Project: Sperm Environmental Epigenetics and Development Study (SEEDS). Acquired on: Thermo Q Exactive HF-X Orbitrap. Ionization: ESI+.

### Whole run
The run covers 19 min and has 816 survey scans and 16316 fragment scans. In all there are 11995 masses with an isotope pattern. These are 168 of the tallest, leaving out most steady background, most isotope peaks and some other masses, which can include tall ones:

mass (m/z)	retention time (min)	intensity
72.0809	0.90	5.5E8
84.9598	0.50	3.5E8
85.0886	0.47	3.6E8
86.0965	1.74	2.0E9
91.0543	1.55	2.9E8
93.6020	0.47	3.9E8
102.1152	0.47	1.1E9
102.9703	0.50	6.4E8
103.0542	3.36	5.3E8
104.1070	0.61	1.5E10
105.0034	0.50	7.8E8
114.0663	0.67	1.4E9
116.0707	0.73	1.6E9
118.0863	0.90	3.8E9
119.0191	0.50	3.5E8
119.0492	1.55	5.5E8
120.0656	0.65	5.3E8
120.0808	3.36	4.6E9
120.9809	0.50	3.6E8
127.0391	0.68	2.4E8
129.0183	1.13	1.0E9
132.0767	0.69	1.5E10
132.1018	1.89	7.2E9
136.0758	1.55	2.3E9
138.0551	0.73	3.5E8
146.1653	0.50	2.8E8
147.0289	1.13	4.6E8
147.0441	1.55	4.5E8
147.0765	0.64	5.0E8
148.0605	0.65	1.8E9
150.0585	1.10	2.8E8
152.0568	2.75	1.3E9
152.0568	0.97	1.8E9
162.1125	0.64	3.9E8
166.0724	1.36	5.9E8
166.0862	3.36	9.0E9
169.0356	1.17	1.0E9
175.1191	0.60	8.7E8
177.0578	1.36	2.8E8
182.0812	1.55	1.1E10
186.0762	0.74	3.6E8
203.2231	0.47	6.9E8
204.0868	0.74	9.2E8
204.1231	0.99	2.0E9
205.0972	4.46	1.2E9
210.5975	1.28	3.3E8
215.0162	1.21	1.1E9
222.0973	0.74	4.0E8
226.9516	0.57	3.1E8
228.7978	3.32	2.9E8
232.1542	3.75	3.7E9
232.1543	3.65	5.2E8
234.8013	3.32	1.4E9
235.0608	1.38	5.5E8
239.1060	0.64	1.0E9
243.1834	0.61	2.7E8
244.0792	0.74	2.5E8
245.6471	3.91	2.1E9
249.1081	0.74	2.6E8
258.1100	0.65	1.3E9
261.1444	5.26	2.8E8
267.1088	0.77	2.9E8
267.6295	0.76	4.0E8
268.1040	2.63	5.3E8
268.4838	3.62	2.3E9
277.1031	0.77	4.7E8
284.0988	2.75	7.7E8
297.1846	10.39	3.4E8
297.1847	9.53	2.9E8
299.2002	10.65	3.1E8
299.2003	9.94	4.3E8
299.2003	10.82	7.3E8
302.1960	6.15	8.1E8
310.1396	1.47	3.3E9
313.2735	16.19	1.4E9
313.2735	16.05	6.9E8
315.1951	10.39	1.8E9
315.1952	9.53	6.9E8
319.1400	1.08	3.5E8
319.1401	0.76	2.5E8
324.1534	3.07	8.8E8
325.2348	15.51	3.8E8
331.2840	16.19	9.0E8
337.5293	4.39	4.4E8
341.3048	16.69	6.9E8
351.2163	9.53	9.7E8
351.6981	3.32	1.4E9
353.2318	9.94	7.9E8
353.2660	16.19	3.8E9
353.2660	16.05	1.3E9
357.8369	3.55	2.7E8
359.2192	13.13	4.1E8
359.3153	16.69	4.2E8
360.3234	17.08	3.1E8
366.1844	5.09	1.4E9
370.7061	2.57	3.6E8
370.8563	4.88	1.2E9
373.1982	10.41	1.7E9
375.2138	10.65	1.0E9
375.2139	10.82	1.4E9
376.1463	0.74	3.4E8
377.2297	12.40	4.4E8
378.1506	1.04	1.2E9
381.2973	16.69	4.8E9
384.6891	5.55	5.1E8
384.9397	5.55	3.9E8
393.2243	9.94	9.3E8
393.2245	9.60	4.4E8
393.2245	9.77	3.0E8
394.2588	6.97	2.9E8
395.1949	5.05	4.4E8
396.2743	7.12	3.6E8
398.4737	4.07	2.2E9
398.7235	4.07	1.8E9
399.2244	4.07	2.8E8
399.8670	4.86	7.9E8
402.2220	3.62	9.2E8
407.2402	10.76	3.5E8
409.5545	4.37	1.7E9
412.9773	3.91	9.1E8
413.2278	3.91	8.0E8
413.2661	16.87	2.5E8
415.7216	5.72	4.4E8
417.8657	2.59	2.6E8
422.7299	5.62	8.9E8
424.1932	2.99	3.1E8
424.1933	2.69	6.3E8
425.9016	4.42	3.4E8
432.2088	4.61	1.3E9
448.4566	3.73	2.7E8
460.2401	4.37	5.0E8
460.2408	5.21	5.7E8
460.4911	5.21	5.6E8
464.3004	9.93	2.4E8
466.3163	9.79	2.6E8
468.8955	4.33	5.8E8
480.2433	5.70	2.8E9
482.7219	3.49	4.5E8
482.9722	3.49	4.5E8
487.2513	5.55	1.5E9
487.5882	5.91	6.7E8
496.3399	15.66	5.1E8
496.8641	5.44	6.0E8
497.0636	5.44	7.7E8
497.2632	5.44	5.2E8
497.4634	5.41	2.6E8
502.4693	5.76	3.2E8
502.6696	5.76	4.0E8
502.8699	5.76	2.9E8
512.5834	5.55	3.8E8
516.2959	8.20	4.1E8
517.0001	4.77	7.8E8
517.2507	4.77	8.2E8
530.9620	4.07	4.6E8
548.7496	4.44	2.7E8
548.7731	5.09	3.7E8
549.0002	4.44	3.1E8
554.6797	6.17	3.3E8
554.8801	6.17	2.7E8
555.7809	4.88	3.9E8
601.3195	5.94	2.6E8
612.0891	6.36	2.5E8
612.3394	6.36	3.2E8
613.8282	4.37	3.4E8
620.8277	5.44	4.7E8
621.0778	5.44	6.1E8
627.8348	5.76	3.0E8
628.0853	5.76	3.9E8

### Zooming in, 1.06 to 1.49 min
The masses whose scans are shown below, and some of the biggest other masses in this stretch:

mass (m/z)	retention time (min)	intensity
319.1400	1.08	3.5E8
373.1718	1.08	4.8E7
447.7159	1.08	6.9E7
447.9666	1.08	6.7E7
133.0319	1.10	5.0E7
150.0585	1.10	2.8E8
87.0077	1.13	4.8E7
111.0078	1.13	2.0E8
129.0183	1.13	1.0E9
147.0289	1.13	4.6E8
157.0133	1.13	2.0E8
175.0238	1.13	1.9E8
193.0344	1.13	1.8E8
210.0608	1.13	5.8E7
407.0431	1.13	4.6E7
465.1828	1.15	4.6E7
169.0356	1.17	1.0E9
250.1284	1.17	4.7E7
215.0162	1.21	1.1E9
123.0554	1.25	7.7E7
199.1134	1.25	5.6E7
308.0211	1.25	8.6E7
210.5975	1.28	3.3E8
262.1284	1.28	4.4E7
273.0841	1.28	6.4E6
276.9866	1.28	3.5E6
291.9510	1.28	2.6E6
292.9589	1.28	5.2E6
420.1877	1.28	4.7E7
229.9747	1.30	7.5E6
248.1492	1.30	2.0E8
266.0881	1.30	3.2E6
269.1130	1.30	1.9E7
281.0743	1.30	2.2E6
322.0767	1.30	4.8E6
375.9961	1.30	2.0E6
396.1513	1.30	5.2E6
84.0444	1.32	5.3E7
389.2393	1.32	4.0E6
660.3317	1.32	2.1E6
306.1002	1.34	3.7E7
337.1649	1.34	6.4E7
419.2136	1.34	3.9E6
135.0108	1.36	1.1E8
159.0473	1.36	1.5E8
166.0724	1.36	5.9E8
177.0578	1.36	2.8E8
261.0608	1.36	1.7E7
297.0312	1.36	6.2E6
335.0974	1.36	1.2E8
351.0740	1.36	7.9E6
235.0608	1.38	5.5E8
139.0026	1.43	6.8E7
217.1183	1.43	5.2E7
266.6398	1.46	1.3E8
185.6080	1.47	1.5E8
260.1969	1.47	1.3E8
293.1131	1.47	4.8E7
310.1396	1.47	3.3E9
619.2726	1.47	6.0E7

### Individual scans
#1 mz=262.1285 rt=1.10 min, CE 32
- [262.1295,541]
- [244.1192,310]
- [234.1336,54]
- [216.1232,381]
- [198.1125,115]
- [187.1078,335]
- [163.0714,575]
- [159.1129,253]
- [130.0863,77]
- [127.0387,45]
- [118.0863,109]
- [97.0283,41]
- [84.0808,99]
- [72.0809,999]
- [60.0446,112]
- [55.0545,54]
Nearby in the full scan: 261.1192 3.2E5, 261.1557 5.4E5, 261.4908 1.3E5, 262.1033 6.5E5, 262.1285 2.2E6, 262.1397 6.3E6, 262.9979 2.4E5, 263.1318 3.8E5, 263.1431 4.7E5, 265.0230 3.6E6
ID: Composition C11H20NO6+; not identified further. Estimated probability 1.00. Likely class: Carboxylic acids and derivatives.
Fragment ions:
  m/z 262.1295 precursor
  m/z 234.1336 C10H20NO5+
  m/z 216.1232 C10H18NO4+
  m/z 198.1125 C10H16NO3+
  m/z 130.0863 C6H12NO2+
  m/z 127.0387 C6H7O3+
  m/z 118.0863 C5H12NO2+
  m/z 97.0283 C5H5O2+
  m/z 84.0808 C5H10N+
  m/z 72.0809 C4H10N+
  m/z 60.0446 C2H6NO+
  m/z 55.0545 C4H7+
Structure candidates for C11H21NO7 [M+H-H2O]+, most likely first:
  N-(1-Deoxy-1-fructosyl)valine, CC(C)C(NCC1(O)OC(CO)C(O)C1O)C(=O)O, p=14%
  CC(C)C(NCC(=O)C(O)C(O)C(O)CO)C(=O)O, p=10%
  N-(1-deoxy-fructopyranos-1-yl)-valine betaine, CC(C)C(NCC1(O)OCC(O)C(O)C1O)C(=O)O, p=4%
  something else, p=72%

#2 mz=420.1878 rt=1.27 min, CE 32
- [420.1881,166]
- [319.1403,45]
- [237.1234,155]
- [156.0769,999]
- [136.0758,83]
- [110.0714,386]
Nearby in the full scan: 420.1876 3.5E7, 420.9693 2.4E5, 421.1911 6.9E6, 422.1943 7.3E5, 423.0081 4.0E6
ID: Tentatively CC(O)C(N)C(=O)NC(Cc1ccc(O)cc1)C(=O)NC(Cc1cnc[nH]1)C(=O)O or a related isomer (C19H25N5O6, [M+H]+). Estimated probability 0.53. Likely class: Polypeptides.
Fragment ions:
  m/z 420.1881 precursor
  m/z 319.1403 C15H19N4O4+
  m/z 237.1234 C12H17N2O3+
  m/z 156.0769 C6H10N3O2+
  m/z 136.0758 C8H10NO+
  m/z 110.0714 C5H8N3+

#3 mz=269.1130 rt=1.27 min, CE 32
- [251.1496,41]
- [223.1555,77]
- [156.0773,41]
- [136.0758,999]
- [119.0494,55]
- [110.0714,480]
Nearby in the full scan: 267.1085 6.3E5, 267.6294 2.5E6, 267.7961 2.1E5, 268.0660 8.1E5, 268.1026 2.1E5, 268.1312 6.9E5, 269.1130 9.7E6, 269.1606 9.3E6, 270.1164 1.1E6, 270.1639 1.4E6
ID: Tentative composition C12H17N2O5+. This ion alone may not settle the call. Estimated probability 0.73.
Fragment ions:
  m/z 136.0758 C8H10NO+
  m/z 119.0494 C8H7O+

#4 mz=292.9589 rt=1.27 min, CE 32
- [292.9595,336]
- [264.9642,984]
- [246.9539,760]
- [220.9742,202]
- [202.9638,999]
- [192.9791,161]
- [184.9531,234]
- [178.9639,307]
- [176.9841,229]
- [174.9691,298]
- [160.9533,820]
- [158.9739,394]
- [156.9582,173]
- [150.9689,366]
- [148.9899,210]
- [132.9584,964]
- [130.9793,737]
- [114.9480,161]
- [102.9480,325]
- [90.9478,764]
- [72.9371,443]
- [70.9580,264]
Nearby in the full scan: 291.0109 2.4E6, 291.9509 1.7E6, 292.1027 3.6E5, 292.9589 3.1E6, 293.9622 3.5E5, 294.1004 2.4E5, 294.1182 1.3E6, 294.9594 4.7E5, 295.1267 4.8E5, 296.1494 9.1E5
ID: Likely inorganic or metal-containing ion. Estimated probability 0.80.

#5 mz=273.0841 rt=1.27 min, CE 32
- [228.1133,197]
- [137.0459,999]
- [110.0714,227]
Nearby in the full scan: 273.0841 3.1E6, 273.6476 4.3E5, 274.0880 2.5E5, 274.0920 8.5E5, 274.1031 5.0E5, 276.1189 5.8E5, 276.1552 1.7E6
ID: Tentative composition C10H9N8O2+. Estimated probability 0.84.
Fragment ions:
  m/z 137.0459 C5H5N4O+

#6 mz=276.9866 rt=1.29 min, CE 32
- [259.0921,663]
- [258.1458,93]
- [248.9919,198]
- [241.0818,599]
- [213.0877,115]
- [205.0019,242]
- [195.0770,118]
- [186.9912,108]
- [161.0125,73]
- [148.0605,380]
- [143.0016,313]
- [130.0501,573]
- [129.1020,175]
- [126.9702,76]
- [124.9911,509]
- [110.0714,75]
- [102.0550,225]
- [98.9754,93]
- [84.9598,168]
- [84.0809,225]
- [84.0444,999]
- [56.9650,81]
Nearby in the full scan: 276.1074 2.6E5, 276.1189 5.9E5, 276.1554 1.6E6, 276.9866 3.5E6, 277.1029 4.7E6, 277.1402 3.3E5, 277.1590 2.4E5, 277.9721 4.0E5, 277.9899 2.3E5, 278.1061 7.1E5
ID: Likely calcium adduct ion: CaC7H9O9+. A better scan would help confirm this. Estimated probability 0.79. The spectrum may be mixed.

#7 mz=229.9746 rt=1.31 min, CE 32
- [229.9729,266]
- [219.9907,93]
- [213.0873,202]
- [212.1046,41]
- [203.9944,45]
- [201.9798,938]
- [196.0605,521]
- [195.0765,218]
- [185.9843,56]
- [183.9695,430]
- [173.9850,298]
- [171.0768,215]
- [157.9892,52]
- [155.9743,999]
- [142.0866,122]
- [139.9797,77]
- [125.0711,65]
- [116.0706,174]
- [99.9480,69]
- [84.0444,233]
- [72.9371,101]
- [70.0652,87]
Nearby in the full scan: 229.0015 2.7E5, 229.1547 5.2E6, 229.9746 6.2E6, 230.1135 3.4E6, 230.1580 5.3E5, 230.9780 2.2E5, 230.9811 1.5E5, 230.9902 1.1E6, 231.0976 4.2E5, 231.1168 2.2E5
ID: Likely iron adduct ion: FeC6H8NO5+. Estimated probability 0.86.

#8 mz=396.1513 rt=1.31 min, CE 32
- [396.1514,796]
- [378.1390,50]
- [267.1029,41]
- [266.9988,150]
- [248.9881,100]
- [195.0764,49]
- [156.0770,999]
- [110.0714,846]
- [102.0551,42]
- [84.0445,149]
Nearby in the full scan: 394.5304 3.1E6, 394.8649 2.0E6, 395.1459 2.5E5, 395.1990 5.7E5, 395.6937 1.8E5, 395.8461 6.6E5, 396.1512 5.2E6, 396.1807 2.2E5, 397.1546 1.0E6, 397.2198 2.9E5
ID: Tentatively NC(CCC(=O)O)C(=O)NC(CCC(=O)O)C(=O)NC(Cc1cnc[nH]1)C(=O)O or a related isomer (C16H23N5O8, [M+H-H2O]+). Estimated probability 0.52. Likely class: Polypeptides.
Fragment ions:
  m/z 396.1514 precursor
  m/z 195.0764 C9H11N2O3+
  m/z 156.0770 C6H10N3O2+
  m/z 110.0714 C5H8N3+
  m/z 102.0551 C4H8NO2+
  m/z 84.0445 C4H6NO+

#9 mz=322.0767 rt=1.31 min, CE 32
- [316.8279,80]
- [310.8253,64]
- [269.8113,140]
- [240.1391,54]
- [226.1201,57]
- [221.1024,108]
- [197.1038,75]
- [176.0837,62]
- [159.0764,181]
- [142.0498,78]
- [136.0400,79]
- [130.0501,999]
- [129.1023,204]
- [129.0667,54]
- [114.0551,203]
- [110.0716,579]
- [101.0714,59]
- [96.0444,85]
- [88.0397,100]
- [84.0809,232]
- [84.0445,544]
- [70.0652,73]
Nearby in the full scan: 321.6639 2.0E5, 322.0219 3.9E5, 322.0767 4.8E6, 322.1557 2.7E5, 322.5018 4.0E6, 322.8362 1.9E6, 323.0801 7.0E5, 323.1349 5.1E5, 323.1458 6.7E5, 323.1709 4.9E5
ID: Tentative composition C11H16NO10+. Estimated probability 0.76. Likely class: Carboxylic acids and derivatives. A better scan would help confirm this. The spectrum may be mixed.
Fragment ions:
  m/z 142.0498 C6H8NO3+
  m/z 136.0400 C7H6NO2+
  m/z 130.0501 C5H8NO3+
  m/z 114.0551 C5H8NO2+
  m/z 96.0444 C5H6NO+
  m/z 88.0397 C3H6NO2+
  m/z 84.0809 C5H10N+
  m/z 84.0445 C4H6NO+
  m/z 70.0652 C4H8N+

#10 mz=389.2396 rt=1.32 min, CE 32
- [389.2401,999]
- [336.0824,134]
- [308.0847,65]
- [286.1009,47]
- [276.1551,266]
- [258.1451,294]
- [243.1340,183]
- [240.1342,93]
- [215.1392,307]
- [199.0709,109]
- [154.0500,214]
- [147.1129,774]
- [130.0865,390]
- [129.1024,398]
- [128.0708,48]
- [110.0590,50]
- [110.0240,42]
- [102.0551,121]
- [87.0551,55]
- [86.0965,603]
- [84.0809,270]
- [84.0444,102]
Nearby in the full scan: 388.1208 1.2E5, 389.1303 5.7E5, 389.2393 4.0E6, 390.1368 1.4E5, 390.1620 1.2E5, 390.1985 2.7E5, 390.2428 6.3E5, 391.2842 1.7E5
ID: Tentatively glutamylleucyllysine, CC(C)CC(NC(=O)C(N)CCC(=O)O)C(=O)NC(CCCCN)C(=O)O or a related isomer (C17H32N4O6, [M+H]+). Estimated probability 0.52. Likely class: Polypeptides.
Fragment ions:
  m/z 389.2401 precursor
  m/z 276.1551 C11H22N3O5+
  m/z 258.1451 C11H20N3O4+
  m/z 243.1340 C11H19N2O4+
  m/z 240.1342 C11H18N3O3+
  m/z 215.1392 C10H19N2O3+
  m/z 199.0709 C8H11N2O4+
  m/z 154.0500 C7H8NO3+
  m/z 147.1129 C6H15N2O2+
  m/z 130.0865 C6H12NO2+
  m/z 129.1024 C6H13N2O+
  m/z 128.0708 C6H10NO2+
  m/z 110.0240 C5H4NO2+
  m/z 102.0551 C4H8NO2+
  m/z 87.0551 C3H7N2O+
  m/z 86.0965 C5H12N+
  m/z 84.0809 C5H10N+
  m/z 84.0444 C4H6NO+
Structure candidates for C17H32N4O6 [M+H]+, most likely first:
  glutamylleucyllysine, CC(C)CC(NC(=O)C(N)CCC(=O)O)C(=O)NC(CCCCN)C(=O)O, p=20%
  leucylglutamyllysine, CC(C)CC(N)C(=O)NC(CCC(=O)O)C(=O)NC(CCCCN)C(=O)O, p=9%
  glutamylisoleucyllysine, CCC(C)C(NC(=O)C(N)CCC(=O)O)C(=O)NC(CCCCN)C(=O)O, p=6%
  IEK, CCC(C)C(N)C(=O)NC(CCC(=O)O)C(=O)NC(CCCCN)C(=O)O, p=4%
  something else, p=61%

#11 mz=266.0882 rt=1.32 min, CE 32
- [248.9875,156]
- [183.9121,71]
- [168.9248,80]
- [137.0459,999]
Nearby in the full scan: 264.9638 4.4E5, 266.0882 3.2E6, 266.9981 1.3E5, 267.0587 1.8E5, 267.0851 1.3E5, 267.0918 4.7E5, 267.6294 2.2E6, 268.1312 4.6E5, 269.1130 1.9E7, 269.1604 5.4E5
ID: Ranked ion formulas (unconfirmed): C10H12N5O4+, score 0.14. Precursor loses C5H7NO3 to 137.0459. Fragments with one fitting formula: 137.0459 C5H5N4O+.

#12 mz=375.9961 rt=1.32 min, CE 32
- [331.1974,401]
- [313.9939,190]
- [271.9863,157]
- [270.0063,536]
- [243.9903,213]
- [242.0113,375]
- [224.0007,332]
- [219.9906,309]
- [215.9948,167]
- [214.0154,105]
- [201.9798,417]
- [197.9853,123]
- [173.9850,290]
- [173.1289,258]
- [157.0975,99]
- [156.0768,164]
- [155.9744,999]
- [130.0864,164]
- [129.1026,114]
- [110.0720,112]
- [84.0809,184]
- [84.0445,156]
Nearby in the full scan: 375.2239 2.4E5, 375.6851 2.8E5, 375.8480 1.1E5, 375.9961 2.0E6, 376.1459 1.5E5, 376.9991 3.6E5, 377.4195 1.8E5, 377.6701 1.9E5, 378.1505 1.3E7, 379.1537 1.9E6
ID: Fragments with one fitting formula: 173.1289 C8H17N2O2+, 157.0975 C7H13N2O2+, 156.0768 C6H10N3O2+, 130.0864 C6H12NO2+, 129.1026 C6H13N2O+, 84.0809 C5H10N+, 84.0445 C4H6NO+. Commonly read as 84.0809 (lysine or pipecolate immonium), 84.0445 (glutamate or glutamine fragment), though other structures fit.

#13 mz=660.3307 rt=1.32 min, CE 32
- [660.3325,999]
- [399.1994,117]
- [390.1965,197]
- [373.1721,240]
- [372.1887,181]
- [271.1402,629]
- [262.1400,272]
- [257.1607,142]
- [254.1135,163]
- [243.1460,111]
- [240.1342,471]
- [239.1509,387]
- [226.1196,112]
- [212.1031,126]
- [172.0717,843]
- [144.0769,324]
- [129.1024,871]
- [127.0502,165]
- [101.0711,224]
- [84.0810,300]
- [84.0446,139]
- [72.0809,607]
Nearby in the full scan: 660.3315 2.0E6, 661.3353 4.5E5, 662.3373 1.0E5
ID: Fragments with one fitting formula: 172.0717 C6H10N3O3+, 144.0769 C5H10N3O2+, 129.1024 C6H13N2O+, 127.0502 C5H7N2O2+, 101.0711 C4H9N2O+, 84.0810 C5H10N+, 84.0446 C4H6NO+, 72.0809 C4H10N+. Commonly read as 84.0810 (lysine or pipecolate immonium), 84.0446 (glutamate or glutamine fragment), though other structures fit.

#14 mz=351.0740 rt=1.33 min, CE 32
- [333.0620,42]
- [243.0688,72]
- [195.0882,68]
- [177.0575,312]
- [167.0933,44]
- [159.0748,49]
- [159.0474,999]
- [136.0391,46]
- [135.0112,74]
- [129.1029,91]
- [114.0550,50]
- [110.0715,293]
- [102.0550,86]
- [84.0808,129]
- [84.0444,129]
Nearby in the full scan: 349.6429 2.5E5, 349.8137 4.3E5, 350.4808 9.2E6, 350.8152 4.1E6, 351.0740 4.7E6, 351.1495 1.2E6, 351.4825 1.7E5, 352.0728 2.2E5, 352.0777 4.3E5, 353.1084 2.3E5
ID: Fragments with one fitting formula: 129.1029 C6H13N2O+, 110.0715 C5H8N3+, 102.0550 C4H8NO2+, 84.0808 C5H10N+, 84.0444 C4H6NO+. Commonly read as 110.0715 (histidine immonium), though other structures fit. The spectrum may be mixed.

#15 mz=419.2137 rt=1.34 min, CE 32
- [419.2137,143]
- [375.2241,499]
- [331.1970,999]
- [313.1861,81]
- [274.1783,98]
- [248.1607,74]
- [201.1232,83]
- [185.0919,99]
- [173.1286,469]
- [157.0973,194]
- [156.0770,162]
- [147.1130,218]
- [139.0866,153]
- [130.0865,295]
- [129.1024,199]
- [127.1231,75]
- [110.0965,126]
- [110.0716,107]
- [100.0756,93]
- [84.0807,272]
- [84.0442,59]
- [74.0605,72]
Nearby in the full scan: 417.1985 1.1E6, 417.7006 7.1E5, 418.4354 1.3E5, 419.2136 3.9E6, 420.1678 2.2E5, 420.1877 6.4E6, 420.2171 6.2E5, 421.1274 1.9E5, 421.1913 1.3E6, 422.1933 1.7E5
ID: Tentative composition C17H31N4O8+. Estimated probability 0.80.
Fragment ions:
  m/z 419.2137 precursor
  m/z 375.2241 C16H31N4O6+
  m/z 331.1970 C14H27N4O5+
  m/z 313.1861 C13H29O8+
  m/z 248.1607 C10H22N3O4+
  m/z 201.1232 C9H17N2O3+
  m/z 185.0919 C8H13N2O3+
  m/z 173.1286 C8H17N2O2+
  m/z 157.0973 C7H13N2O2+
  m/z 156.0770 C6H10N3O2+
  m/z 147.1130 C6H15N2O2+
  m/z 139.0866 C7H11N2O+
  m/z 130.0865 C6H12NO2+
  m/z 129.1024 C6H13N2O+
  m/z 127.1231 C7H15N2+
  m/z 110.0965 C7H12N+
  m/z 110.0716 C5H8N3+
  m/z 100.0756 C5H10NO+
  m/z 84.0807 C5H10N+
  m/z 84.0442 C4H6NO+
  m/z 74.0605 C3H8NO+

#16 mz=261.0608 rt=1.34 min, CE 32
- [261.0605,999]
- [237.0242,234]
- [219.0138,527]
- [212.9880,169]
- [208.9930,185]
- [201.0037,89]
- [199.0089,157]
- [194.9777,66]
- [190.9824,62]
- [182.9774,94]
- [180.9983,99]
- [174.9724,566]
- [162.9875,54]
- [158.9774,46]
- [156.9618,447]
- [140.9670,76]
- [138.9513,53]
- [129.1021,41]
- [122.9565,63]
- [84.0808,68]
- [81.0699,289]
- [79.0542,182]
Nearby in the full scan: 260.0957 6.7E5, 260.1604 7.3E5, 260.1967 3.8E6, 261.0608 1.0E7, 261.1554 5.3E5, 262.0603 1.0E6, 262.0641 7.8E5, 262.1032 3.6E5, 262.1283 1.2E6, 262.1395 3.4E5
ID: Precursor loses C3H6 to 219.0138.

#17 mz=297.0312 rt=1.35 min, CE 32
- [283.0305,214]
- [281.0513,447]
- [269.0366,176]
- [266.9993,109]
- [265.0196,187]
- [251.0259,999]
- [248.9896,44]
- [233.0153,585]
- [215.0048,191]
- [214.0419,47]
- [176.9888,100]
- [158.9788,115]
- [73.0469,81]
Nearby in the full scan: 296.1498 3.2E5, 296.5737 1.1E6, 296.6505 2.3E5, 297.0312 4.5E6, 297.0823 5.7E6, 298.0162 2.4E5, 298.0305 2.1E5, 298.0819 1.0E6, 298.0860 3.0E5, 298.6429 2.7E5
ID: Precursor loses CH2O2 to 251.0259, CH2O2 + H2O to 233.0153. The spectrum may be mixed.

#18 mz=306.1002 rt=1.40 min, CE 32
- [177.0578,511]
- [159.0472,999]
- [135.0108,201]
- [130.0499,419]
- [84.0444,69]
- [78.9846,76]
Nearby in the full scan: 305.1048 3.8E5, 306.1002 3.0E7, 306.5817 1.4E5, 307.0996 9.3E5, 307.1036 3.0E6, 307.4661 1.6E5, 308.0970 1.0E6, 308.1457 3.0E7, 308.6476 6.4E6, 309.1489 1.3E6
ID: Formula C12H19NO6S ([M+H]+), rings plus double bonds: 4. No structure assigned.
Fragment ions:
  m/z 177.0578 C7H13O3S+
  m/z 159.0472 C7H11O2S+
  m/z 135.0108 C4H7O3S+
  m/z 130.0499 C5H8NO3+
  m/z 84.0444 C4H6NO+
  m/z 78.9846 CH3O2S+

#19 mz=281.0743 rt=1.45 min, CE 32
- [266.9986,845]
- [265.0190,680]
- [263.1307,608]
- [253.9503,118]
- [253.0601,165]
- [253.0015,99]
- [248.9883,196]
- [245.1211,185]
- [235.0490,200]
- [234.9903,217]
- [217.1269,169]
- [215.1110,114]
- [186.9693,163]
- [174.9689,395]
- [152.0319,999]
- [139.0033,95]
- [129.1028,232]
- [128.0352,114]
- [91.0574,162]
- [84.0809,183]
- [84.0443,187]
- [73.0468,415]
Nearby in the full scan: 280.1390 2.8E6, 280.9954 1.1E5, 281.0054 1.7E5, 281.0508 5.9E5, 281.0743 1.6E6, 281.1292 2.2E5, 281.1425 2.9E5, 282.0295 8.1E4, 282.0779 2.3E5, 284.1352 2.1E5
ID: Likely siloxane background ion. A better scan would help confirm this. Estimated probability 0.93.

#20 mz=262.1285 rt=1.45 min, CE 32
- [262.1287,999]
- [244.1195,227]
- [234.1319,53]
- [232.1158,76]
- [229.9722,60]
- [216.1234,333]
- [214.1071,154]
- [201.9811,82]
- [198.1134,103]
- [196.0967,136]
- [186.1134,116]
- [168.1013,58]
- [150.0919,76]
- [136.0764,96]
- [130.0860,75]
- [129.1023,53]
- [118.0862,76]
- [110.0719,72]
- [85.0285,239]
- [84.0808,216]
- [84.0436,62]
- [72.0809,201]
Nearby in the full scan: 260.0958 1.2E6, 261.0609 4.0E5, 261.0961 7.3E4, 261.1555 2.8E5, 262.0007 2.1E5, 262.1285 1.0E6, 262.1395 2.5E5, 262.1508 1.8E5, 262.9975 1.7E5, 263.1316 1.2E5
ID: acylcarnitine; CAR 4:1;O2; C11H19NO6; [M+H]+.
Fragment ions:
  m/z 262.1287 precursor
  m/z 216.1234 C10H18NO4+
  m/z 214.1071 C10H16NO4+
  m/z 198.1134 C10H16NO3+
  m/z 196.0967 C10H14NO3+
  m/z 186.1134 C9H16NO3+
  m/z 168.1013 C9H14NO2+
  m/z 150.0919 C9H12NO+
  m/z 136.0764 C8H10NO+
  m/z 130.0860 C6H12NO2+
  m/z 118.0862 C5H12NO2+
  m/z 85.0285 C4H5O2+
  m/z 84.0808 C5H10N+
  m/z 84.0436 C4H6NO+
  m/z 72.0809 C4H10N+

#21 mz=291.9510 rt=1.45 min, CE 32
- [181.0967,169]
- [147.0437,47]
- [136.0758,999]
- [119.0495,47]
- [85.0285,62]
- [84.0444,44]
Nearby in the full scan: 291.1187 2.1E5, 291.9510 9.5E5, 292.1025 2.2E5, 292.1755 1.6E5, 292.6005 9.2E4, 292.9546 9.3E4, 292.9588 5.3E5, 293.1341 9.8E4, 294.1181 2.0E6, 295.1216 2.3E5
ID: Likely inorganic or metal-containing ion. A better scan would help confirm this. Estimated probability 0.78.

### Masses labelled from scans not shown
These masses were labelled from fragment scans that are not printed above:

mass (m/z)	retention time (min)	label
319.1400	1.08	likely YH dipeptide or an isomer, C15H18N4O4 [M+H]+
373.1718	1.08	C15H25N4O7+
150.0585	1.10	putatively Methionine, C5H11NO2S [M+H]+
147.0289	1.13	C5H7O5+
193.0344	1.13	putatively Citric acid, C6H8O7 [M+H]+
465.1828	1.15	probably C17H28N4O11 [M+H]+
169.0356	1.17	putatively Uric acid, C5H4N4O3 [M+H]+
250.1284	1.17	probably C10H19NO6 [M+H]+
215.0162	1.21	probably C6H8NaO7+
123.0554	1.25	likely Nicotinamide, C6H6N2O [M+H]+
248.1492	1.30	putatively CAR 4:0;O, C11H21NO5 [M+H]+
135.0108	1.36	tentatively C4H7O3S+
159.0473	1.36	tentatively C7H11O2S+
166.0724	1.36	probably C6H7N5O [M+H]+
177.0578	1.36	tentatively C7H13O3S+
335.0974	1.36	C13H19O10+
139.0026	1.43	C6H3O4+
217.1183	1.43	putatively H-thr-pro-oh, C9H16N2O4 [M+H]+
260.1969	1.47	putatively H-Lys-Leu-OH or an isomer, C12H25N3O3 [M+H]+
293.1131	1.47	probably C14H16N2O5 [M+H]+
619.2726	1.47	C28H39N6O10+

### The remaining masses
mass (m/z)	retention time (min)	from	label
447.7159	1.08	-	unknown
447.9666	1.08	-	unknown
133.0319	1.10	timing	probably [M+H-NH3]+ of the molecule that gives 150.0585 (putatively Methionine)
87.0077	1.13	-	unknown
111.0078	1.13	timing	probably [M+H-2H2O]+ of the molecule that gives 147.0289 (C5H6O5)
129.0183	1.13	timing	probably [M+H-H2O]+ of the molecule that gives 147.0289 (C5H6O5)
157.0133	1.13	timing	probably [M+H-2H2O]+ of the molecule that gives 193.0344 (putatively Citric acid)
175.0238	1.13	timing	probably [M+H-H2O]+ of the molecule that gives 193.0344 (putatively Citric acid)
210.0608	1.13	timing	probably [M+NH4]+ of the molecule that gives 193.0344 (putatively Citric acid)
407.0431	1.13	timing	probably [2M+Na]+ of the molecule that gives 193.0344 (putatively Citric acid)
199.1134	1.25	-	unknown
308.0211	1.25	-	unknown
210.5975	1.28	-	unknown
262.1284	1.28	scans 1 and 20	CAR 4:1;O2, C11H19NO6 [M+H]+
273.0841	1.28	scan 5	tentatively C10H9N8O2+
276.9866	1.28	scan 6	probably a calcium adduct ion
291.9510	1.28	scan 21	probably an inorganic or metal-containing ion
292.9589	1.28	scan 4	probably an inorganic or metal-containing ion
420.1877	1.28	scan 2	tentatively CC(O)C(N)C(=O)NC(Cc1ccc(O)cc1)C(=O)NC(Cc1cnc[nH]1)C(=O)O or an isomer, C19H25N5O6 [M+H]+
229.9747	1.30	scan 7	probably an iron adduct ion
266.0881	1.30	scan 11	unknown
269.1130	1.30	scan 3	tentatively C12H17N2O5+
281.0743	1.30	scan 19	probably a siloxane background ion
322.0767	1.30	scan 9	tentatively C11H16NO10+ (the spectrum may be mixed)
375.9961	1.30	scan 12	unknown
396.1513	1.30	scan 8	tentatively NC(CCC(=O)O)C(=O)NC(CCC(=O)O)C(=O)NC(Cc1cnc[nH]1)C(=O)O or an isomer, C16H23N5O8 [M+H-H2O]+
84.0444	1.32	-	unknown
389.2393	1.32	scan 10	tentatively glutamylleucyllysine or an isomer, C17H32N4O6 [M+H]+
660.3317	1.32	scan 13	unknown
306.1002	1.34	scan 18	probably C12H19NO6S [M+H]+
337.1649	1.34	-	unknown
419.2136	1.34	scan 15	tentatively C17H31N4O8+
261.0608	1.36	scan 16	unknown
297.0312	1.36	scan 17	unknown
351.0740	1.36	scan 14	unknown
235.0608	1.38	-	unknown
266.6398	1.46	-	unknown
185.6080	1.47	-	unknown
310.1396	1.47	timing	probably [M+NH4]+ of the molecule that gives 293.1131 (C14H16N2O5)

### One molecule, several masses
- At 1.10 min, 2 masses probably come from one molecule, putatively Methionine (C5H11NO2S): 150.0585 [M+H]+ and 133.0319 [M+H-NH3]+.
- At 1.13 min, 5 masses probably come from one molecule, putatively Citric acid (C6H8O7): 193.0344 [M+H]+, 210.0608 [M+NH4]+, 175.0238 [M+H-H2O]+, 157.0133 [M+H-2H2O]+ and 407.0431 [2M+Na]+.
- At 1.13 min, 3 masses probably come from one molecule, C5H6O5: 147.0289 [M+H]+, 129.0183 [M+H-H2O]+ and 111.0078 [M+H-2H2O]+.
- At 1.47 min, 2 masses probably come from one molecule, C14H16N2O5: 293.1131 [M+H]+ and 310.1396 [M+NH4]+.